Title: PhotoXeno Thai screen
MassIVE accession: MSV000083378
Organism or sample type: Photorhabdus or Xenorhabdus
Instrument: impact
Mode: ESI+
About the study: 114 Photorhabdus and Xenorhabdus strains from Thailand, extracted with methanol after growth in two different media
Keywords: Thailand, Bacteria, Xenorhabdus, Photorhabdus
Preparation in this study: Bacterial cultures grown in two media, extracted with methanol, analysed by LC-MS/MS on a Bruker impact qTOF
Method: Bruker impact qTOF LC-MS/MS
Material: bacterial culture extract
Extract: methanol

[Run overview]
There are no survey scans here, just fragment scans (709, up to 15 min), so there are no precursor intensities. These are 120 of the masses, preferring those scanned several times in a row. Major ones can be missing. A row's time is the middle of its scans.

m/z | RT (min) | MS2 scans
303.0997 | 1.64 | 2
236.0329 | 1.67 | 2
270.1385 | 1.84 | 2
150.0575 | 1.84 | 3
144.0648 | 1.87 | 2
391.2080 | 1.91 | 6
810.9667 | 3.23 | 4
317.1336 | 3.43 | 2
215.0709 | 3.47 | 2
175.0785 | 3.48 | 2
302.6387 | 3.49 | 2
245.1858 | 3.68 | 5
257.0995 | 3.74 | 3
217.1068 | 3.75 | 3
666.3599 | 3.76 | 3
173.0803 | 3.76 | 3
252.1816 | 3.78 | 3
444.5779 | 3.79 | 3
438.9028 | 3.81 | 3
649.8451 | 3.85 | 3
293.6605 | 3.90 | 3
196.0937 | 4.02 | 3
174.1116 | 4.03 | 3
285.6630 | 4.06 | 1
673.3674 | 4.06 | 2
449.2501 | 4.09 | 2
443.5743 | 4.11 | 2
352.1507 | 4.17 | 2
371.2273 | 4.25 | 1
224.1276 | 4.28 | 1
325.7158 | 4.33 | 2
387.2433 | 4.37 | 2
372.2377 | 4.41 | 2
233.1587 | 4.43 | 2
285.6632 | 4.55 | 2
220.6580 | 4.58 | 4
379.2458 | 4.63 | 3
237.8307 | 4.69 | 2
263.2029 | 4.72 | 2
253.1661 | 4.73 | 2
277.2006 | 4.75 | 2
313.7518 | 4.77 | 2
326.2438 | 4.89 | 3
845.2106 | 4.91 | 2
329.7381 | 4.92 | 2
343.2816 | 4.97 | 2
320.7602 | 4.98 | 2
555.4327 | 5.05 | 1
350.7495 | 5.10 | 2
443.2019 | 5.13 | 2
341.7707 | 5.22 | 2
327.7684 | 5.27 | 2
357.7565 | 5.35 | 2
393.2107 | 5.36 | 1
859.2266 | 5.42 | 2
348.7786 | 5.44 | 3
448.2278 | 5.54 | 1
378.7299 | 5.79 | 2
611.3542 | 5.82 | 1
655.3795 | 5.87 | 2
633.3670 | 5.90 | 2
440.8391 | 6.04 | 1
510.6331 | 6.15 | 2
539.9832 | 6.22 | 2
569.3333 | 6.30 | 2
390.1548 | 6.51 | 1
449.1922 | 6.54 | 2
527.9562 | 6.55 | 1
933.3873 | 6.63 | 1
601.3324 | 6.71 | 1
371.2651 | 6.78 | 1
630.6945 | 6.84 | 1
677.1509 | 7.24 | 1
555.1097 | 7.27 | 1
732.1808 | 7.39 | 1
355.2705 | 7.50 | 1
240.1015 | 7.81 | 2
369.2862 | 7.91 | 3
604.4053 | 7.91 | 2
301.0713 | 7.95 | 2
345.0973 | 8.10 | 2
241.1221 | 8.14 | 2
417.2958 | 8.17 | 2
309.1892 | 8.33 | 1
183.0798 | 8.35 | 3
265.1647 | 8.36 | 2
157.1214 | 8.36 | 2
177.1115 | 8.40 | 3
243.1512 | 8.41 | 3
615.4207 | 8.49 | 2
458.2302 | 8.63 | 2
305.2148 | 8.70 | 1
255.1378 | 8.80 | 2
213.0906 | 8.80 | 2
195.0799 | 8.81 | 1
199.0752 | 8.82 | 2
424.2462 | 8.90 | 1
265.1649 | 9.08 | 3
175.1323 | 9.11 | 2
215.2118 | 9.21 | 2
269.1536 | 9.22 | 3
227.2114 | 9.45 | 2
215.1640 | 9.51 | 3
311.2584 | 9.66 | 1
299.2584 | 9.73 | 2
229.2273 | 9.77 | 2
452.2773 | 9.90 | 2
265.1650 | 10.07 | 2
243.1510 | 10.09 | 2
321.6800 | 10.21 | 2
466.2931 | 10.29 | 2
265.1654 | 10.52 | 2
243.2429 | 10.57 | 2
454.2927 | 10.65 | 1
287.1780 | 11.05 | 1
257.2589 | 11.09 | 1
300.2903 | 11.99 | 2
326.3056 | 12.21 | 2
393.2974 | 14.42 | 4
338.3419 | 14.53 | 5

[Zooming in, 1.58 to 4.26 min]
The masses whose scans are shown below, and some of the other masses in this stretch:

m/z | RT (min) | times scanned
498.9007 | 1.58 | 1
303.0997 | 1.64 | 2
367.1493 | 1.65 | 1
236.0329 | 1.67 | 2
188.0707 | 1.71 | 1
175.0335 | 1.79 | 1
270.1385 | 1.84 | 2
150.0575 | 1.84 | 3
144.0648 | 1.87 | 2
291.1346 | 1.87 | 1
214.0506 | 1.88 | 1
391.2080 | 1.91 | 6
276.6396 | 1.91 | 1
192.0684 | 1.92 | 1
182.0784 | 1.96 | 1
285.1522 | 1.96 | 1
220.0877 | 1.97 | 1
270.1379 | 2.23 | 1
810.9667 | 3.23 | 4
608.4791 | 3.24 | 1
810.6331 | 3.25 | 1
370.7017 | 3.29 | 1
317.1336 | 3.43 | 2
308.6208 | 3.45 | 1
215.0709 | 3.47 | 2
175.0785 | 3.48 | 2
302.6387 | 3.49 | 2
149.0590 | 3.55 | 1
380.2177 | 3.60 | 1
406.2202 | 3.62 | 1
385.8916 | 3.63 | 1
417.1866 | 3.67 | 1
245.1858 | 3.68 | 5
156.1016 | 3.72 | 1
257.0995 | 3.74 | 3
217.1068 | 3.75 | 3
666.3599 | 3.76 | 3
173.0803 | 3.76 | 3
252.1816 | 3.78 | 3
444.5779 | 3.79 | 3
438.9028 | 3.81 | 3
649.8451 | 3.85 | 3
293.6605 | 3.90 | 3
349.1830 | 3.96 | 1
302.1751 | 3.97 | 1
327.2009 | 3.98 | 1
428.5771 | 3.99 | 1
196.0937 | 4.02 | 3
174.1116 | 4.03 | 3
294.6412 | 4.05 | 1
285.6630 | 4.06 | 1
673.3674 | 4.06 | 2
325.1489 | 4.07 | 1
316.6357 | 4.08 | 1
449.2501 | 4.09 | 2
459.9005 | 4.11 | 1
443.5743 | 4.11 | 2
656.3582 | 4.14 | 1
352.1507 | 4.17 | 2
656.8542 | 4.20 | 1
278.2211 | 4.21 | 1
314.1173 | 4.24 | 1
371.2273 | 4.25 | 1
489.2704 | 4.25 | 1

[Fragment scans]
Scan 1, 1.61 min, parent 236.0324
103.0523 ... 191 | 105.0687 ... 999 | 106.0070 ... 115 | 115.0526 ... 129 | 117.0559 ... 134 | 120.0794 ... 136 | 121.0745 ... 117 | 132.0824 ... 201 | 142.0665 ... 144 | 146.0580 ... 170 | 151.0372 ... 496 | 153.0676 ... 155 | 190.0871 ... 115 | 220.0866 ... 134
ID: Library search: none. No formula scored well.

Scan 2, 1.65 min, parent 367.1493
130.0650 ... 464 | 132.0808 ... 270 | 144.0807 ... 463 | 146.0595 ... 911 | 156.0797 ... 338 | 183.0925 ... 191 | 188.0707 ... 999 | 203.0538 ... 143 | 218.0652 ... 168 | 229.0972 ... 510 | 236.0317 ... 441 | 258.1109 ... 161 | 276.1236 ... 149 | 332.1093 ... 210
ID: Tentatively 1-beta-D-Glucopyranosyl-L-tryptophan, NC(Cc1cn(C2OC(CO)C(O)C(O)C2O)c2ccccc12)C(=O)O (C17H22N2O7, [M+H]+). Class: Nucleoside and nucleotide analogues.
Candidates for C17H22N2O7 [M+H]+, with the chance of each: 1-beta-D-Glucopyranosyl-L-tryptophan, NC(Cc1cn(C2OC(CO)C(O)C(O)C2O)c2ccccc12)C(=O)O 0.68; Tryptophan 2-C-mannoside, NC(Cc1c(C2OC(CO)C(O)C(O)C2O)[nH]c2ccccc12)C(=O)O 0.09; not listed 0.23
Peak assignments: 332.1093: C17H18NO6+ (loss of H2O + NH3); 276.1236: C15H18NO4+ (loss of C2H5NO3); 258.1109: C15H16NO3+ (loss of C2H7NO4); 229.0972: C13H13N2O2+ (loss of C4H10O5); 218.0652: C8H12NO6+ (loss of C9H11NO); 203.0538: C8H11O6+ (loss of C9H12N2O); 188.0707: C11H10NO2+ (loss of C6H13NO5); 183.0925: C12H11N2+ (loss of C5H12O7); 156.0797: C11H10N+; 146.0595: C9H8NO+; 144.0807: C10H10N+; 132.0808: C9H10N+; 130.0650: C9H8N+

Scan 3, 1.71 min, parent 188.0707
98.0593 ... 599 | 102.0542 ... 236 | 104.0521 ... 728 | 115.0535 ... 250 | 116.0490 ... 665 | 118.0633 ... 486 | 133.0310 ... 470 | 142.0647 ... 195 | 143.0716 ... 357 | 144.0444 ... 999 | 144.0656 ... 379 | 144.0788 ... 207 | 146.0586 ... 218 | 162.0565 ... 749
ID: Best ion formula, uncertain: C11H10NO2+.
Peak assignments: 146.0586: C9H8NO+ (loss of C2H2O); 144.0788: C10H10N+ (loss of CO2); 144.0444: C9H6NO+ (loss of C2H4O); 142.0647: C10H8N+ (loss of CH2O2); 118.0633: C8H8N+ (loss of C3H2O2); 116.0490: C8H6N+ (loss of C3H4O2); 115.0535: C9H7+ (loss of C2H3NO2)

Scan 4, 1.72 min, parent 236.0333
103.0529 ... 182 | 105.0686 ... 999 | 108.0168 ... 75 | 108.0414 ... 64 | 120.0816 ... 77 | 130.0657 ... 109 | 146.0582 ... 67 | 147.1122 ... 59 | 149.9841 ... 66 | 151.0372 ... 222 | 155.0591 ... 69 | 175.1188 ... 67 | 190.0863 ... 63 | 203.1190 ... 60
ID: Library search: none. Formula candidates: C11H10NO3S+, score 0.13. Small ions: 108.0168 C4H2N3O+.

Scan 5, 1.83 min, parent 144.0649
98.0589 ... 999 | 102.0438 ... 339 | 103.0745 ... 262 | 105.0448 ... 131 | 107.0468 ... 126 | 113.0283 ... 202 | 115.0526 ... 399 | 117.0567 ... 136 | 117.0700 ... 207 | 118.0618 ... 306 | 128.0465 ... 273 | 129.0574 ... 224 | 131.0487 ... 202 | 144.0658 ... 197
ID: Best ion formula, uncertain: C6H10NO3+. Some main peaks are unassigned, so the spectrum may be mixed.

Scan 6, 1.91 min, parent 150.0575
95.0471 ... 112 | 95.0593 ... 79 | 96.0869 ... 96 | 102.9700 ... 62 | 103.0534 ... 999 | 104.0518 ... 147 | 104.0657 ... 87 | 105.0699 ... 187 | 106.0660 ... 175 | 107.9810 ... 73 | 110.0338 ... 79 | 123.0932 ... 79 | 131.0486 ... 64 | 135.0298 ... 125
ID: Best ion formula, uncertain: C5H12NO2S+. Some main peaks are unassigned, so the spectrum may be mixed.

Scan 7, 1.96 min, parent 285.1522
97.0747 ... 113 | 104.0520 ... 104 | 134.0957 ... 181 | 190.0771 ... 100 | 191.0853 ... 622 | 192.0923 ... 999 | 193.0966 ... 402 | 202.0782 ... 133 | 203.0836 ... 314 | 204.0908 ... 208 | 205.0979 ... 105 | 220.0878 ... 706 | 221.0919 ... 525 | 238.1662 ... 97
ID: Likely calcium adduct ion: CaC15H26ONa+.

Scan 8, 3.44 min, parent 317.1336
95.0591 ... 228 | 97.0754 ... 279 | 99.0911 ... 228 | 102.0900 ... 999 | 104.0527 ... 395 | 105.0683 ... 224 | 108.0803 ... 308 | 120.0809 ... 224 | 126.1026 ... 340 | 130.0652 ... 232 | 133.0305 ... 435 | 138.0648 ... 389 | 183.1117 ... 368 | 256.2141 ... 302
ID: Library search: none. No formula scored well. Small ions: 99.0911 C5H11N2+.

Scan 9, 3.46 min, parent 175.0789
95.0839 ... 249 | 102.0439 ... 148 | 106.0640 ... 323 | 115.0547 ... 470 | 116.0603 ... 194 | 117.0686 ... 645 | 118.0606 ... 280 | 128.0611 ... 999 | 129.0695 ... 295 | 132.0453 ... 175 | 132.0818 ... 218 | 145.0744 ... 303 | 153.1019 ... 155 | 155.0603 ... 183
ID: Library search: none. No formula scored well.

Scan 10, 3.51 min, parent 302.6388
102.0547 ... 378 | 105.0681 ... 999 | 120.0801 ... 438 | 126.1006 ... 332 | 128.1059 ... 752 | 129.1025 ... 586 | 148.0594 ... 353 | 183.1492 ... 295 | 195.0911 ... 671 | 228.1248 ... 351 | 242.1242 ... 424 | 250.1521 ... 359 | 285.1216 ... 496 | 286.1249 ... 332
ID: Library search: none. No formula scored well. Small ions: 102.0547 C4H8NO2+.

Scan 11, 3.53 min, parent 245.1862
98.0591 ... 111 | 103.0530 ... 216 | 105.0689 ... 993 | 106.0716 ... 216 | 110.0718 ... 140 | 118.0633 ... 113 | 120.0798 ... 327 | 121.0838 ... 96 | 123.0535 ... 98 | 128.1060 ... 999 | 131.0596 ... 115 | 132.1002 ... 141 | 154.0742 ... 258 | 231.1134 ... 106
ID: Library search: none. Formula candidates: C12H25N2O3+, score 0.12.

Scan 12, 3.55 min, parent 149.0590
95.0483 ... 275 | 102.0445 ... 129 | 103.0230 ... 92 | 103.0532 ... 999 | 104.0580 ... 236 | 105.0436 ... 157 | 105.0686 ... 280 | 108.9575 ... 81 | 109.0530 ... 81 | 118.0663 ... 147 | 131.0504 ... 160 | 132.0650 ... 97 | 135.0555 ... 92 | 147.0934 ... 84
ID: Ion C9H9O2+, likely [M+H]+ of C9H8O2; structure open.
Candidates for C9H8O2 [M+H]+, with the chance of each: Cinnamic acid, O=C(O)C=Cc1ccccc1 0.07; 3-Isochromanone, O=C1Cc2ccccc2CO1 0.04; not listed 0.89
Peak assignments: 105.0686: C8H9+ (loss of CO2); 103.0532: C8H7+ (loss of CH2O2); 95.0483: C6H7O+ (loss of C3H2O)

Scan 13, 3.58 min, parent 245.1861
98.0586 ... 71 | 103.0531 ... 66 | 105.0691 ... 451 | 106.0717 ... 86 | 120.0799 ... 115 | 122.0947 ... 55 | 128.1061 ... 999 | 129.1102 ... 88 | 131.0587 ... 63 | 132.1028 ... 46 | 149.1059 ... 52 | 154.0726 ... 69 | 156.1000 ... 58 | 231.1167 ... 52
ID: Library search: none. Formula candidates: C12H25N2O3+, score 0.14.

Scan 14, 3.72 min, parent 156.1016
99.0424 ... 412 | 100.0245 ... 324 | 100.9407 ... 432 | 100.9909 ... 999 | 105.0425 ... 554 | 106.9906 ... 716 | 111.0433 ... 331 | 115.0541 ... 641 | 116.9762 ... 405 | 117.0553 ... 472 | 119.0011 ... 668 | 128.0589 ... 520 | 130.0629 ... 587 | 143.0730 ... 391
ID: Best ion formula, uncertain: C8H14NO2+. A better scan would help confirm this. Some main peaks are unassigned, so the spectrum may be mixed.

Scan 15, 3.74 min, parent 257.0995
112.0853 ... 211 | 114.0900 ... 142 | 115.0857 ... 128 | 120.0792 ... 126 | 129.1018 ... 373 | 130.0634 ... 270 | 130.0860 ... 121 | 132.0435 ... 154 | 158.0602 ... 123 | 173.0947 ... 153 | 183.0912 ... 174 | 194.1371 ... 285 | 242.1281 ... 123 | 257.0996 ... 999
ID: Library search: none. No formula scored well. Small ions: 115.0857 C5H11N2O+.

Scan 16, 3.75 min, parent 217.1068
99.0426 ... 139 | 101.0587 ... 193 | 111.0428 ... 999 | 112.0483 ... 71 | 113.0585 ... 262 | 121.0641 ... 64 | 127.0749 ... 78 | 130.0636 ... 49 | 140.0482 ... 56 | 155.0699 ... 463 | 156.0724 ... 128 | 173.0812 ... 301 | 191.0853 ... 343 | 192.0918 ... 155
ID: Tentatively Azimexon, CC(C)(N1CC1C#N)N1CC1C(N)=O (C9H14N4O, [M+Na]+). A better scan would help confirm this.
Candidates for C9H14N4O [M+Na]+, with the chance of each: Azimexon, CC(C)(N1CC1C#N)N1CC1C(N)=O 0.60; not listed 0.40

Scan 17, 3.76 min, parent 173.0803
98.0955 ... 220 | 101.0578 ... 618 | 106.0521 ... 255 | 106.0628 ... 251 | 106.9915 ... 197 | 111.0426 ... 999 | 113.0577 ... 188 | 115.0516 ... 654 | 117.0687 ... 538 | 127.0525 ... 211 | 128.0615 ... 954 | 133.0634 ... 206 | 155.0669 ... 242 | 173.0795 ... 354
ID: Composition C8H13O4+; not identified further. A better scan would help confirm this. Some main peaks are unassigned, so the spectrum may be mixed.

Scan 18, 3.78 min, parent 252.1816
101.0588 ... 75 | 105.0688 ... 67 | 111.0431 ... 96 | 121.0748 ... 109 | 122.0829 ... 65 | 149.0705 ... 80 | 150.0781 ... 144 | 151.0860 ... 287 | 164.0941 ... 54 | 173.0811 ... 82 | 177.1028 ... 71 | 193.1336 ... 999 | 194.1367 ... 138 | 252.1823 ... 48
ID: Ion C12H22N5O+, likely [M+H]+ of C12H21N5O; structure open. A better scan would help confirm this.
Candidates for C12H21N5O [M+H]+, with the chance of each: CC(C)C1C(=O)C(CCCNC(=N)N)=NC=C1N 0.15; CCC(C)c1ncc(CCCNC(=N)N)[nH]c1=O (in silico) 0.06; Arglecin, CC(C)Cc1ncc(CCCNC(=N)N)[nH]c1=O 0.05; not listed 0.74
Peak assignments: 252.1823: C12H22N5O+ (precursor); 193.1336: C11H17N2O+ (loss of CH5N3); 177.1028: C10H13N2O+ (loss of C2H9N3); 151.0860: C8H11N2O+ (loss of C4H11N3); 149.0705: C8H9N2O+ (loss of C4H13N3); 121.0748: C7H9N2+ (loss of C5H13N3O); 105.0688: C8H9+ (loss of C4H13N5O)

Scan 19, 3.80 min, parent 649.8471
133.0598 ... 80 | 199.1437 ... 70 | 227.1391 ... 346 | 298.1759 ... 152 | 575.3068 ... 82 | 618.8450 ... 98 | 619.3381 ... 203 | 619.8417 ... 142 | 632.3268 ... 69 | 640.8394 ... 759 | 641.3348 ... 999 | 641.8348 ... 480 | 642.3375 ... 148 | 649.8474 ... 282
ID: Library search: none. No formula scored well. Neutral losses: CH2O to 619.8417.

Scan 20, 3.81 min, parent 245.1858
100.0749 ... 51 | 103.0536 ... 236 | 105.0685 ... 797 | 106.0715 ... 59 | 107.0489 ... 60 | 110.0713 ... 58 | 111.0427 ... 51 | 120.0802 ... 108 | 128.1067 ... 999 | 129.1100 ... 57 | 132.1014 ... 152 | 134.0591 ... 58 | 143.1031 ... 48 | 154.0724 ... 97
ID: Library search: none. Formula candidates: C12H25N2O3+, score 0.21.

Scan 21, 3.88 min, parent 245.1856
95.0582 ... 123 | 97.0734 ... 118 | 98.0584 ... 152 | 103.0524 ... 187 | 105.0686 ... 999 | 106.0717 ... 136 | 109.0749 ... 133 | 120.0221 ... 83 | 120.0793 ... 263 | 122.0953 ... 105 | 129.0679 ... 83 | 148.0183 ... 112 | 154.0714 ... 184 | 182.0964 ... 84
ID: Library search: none. Formula candidates: C12H25N2O3+, score 0.16.

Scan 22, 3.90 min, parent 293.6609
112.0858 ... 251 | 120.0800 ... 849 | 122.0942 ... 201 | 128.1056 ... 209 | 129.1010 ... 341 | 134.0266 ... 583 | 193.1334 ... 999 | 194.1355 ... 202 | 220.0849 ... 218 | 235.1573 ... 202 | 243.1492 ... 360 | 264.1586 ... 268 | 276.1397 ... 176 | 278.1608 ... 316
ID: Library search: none. No formula scored well.

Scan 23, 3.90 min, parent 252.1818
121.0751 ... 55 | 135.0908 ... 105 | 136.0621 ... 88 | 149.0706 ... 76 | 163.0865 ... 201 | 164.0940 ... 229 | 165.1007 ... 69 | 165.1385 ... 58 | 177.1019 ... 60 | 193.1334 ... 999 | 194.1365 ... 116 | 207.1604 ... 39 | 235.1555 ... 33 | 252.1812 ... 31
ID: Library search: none. Formula candidates: C12H22N5O+, score 0.61. If C12H22N5O+: peaks explained: 193.1334 C11H17N2O+, 177.1019 C10H13N2O+, 165.1385 C10H17N2+, 165.1007 C9H13N2O+, 163.0865 C9H11N2O+, 149.0706 C8H9N2O+, 136.0621 C5H6N5+, 135.0908 C8H11N2+, 121.0751 C7H9N2+.

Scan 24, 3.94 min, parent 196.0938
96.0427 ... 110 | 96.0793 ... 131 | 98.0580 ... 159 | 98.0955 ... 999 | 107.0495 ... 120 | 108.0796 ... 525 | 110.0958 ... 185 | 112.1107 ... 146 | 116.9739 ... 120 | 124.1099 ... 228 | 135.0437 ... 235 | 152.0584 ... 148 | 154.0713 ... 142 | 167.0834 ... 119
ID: Ion C8H15NNaO3+, likely [M+Na]+ of C8H15NO3; structure open. Another ion of the same compound would help confirm this.
Peak assignments: 112.1107: C7H14N+ (loss of CHNaO3); 110.0958: C7H12N+ (loss of CH3NaO3); 107.0495: C7H7O+; 98.0955: C6H12N+ (loss of C2H3NaO3)

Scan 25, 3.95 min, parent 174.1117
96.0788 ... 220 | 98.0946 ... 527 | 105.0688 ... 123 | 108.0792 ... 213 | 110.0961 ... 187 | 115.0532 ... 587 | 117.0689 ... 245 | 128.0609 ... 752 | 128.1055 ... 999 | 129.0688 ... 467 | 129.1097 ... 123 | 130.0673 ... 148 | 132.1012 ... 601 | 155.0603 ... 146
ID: Elutes with scan 24, and together they fit one molecule, C8H15NO3, as [M+Na]+ there and [M+H]+ here. The ion is then C8H16NO3+.

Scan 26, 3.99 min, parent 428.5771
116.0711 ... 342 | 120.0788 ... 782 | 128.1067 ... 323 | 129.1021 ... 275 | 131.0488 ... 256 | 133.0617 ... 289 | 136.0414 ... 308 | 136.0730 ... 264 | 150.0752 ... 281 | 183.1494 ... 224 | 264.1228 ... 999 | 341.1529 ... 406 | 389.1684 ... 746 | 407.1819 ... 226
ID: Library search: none. No formula scored well. Small ions: 116.0711 C5H10NO2+.

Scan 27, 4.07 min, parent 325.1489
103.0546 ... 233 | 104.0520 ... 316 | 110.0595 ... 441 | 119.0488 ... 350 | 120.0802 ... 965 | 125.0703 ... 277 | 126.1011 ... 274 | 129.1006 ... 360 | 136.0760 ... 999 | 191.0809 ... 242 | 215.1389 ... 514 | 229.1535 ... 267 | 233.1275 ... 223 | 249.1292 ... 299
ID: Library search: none. Formula candidates: C14H21N4O5+, score 0.08.

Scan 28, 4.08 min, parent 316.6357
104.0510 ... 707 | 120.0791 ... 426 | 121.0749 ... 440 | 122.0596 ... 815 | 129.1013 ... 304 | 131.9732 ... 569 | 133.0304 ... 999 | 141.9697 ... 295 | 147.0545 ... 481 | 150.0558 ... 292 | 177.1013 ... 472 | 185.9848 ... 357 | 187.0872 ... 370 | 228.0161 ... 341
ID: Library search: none. No formula scored well.

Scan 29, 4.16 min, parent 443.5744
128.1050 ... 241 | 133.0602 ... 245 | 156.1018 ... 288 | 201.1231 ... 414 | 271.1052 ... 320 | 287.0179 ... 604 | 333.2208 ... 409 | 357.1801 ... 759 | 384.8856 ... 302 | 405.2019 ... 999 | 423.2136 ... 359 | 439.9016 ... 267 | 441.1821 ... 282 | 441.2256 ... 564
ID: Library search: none. No formula scored well.

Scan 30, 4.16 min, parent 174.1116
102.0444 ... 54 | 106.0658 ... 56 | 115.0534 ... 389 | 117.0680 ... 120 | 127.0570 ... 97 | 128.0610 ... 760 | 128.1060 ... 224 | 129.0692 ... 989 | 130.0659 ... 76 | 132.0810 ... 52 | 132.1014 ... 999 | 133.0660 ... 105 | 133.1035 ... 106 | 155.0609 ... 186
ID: This mass peaks at the same time as that of scan 24, and the two masses fit one molecule, C8H15NO3, as [M+Na]+ there and [M+H]+ here. That would make the ion C8H16NO3+.

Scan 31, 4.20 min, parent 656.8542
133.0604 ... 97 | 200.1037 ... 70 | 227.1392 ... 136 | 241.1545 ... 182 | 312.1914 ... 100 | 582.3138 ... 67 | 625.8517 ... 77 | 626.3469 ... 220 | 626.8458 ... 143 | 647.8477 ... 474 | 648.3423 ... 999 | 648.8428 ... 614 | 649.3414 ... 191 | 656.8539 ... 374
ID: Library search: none. No formula scored well. Neutral losses: CH2O to 626.8458.

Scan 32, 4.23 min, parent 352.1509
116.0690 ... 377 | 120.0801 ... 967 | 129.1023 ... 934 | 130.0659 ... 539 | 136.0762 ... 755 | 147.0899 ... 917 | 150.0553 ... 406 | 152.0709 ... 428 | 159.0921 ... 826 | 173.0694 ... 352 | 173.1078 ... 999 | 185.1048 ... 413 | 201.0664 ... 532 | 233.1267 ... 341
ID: Best ion formula, uncertain: C16H22N3O6+. A better scan would help confirm this.
Candidates for C16H21N3O6 [M+H]+, with the chance of each: Cc1cc2nc(C(N)=O)c(=O)n(CC(O)C(O)C(O)CO)c2cc1C 0.32; Cc1ccc2nc(C(N)=O)c(=O)n(CC(O)C(O)C(O)CO)c2c1C 0.04; not listed 0.64
Peak assignments: 233.1267: C13H17N2O2+ (loss of C3H5NO4); 201.0664: C11H9N2O2+ (loss of C5H13NO4); 185.1048: C12H13N2+ (loss of C4H9NO6); 173.1078: C11H13N2+ (loss of C5H9NO6); 173.0694: C10H9N2O+ (loss of C6H13NO5); 159.0921: C10H11N2+ (loss of C6H11NO6); 152.0709: C8H10NO2+; 150.0553: C8H8NO2+; 147.0899: C9H11N2+; 136.0762: C8H10NO+; 130.0659: C9H8N+; 129.1023: C6H13N2O+; 120.0801: C8H10N+; 116.0690: C5H10NO2+

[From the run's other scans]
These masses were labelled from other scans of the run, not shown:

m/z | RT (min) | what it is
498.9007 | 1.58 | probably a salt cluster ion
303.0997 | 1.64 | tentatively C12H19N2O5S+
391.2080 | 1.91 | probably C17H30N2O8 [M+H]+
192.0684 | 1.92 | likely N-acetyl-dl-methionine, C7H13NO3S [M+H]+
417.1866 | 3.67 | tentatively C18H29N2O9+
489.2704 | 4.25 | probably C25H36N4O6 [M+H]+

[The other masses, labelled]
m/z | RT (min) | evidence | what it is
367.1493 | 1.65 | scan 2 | tentatively 1-beta-D-Glucopyranosyl-L-tryptophan, C17H22N2O7 [M+H]+
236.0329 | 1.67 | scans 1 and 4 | not assigned
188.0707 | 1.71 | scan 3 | tentatively C11H10NO2+
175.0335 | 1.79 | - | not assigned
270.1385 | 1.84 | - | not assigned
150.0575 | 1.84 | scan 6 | tentatively C5H12NO2S+ (the spectrum may be mixed)
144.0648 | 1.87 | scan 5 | tentatively C6H10NO3+ (the spectrum may be mixed)
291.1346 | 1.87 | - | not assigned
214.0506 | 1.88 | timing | probably [M+Na]+ of the molecule that gives 192.0684 (likely N-acetyl-dl-methionine)
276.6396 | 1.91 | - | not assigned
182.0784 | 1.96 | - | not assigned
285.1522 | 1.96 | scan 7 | probably a calcium adduct ion
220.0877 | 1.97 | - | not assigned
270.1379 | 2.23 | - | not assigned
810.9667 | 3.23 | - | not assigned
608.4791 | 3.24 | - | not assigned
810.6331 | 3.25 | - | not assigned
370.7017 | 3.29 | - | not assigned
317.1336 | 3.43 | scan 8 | not assigned
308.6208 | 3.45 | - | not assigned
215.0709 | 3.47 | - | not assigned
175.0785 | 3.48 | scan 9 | not assigned
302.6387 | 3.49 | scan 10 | not assigned
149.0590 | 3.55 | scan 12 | probably C9H8O2 [M+H]+
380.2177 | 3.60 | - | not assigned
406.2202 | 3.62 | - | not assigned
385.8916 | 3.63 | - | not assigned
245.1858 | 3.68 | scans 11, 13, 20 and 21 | not assigned
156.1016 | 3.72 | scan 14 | tentatively C8H14NO2+ (the spectrum may be mixed)
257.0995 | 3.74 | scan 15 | not assigned
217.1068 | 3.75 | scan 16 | tentatively Azimexon, C9H14N4O [M+Na]+
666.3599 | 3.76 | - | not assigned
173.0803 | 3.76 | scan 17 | probably C8H13O4+ (the spectrum may be mixed)
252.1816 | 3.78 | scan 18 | probably C12H21N5O [M+H]+
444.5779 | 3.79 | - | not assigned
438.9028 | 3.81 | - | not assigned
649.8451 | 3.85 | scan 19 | not assigned
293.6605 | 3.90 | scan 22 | not assigned
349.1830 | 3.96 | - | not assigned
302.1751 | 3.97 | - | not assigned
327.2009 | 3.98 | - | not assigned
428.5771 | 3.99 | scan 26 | not assigned
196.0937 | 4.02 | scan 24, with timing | probably [M+Na]+ of the molecule that gives 174.1116 (C8H15NO3)
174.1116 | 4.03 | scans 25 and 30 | probably C8H15NO3 [M+H]+
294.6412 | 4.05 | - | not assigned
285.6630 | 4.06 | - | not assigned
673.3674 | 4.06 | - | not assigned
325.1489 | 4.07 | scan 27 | not assigned
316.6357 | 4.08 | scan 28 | not assigned
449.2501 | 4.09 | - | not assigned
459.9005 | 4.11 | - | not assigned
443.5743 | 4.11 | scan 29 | not assigned
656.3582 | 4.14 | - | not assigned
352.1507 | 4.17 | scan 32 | tentatively C16H22N3O6+
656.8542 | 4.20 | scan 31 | not assigned
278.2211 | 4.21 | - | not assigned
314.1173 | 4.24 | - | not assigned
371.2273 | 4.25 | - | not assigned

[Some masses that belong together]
- At 1.92 min, 2 masses probably come from one molecule, likely N-acetyl-dl-methionine (C7H13NO3S): 192.0684 [M+H]+ and 214.0506 [M+Na]+.
- At 4.03 min, 2 masses probably come from one molecule, C8H15NO3: 174.1116 [M+H]+ and 196.0937 [M+Na]+.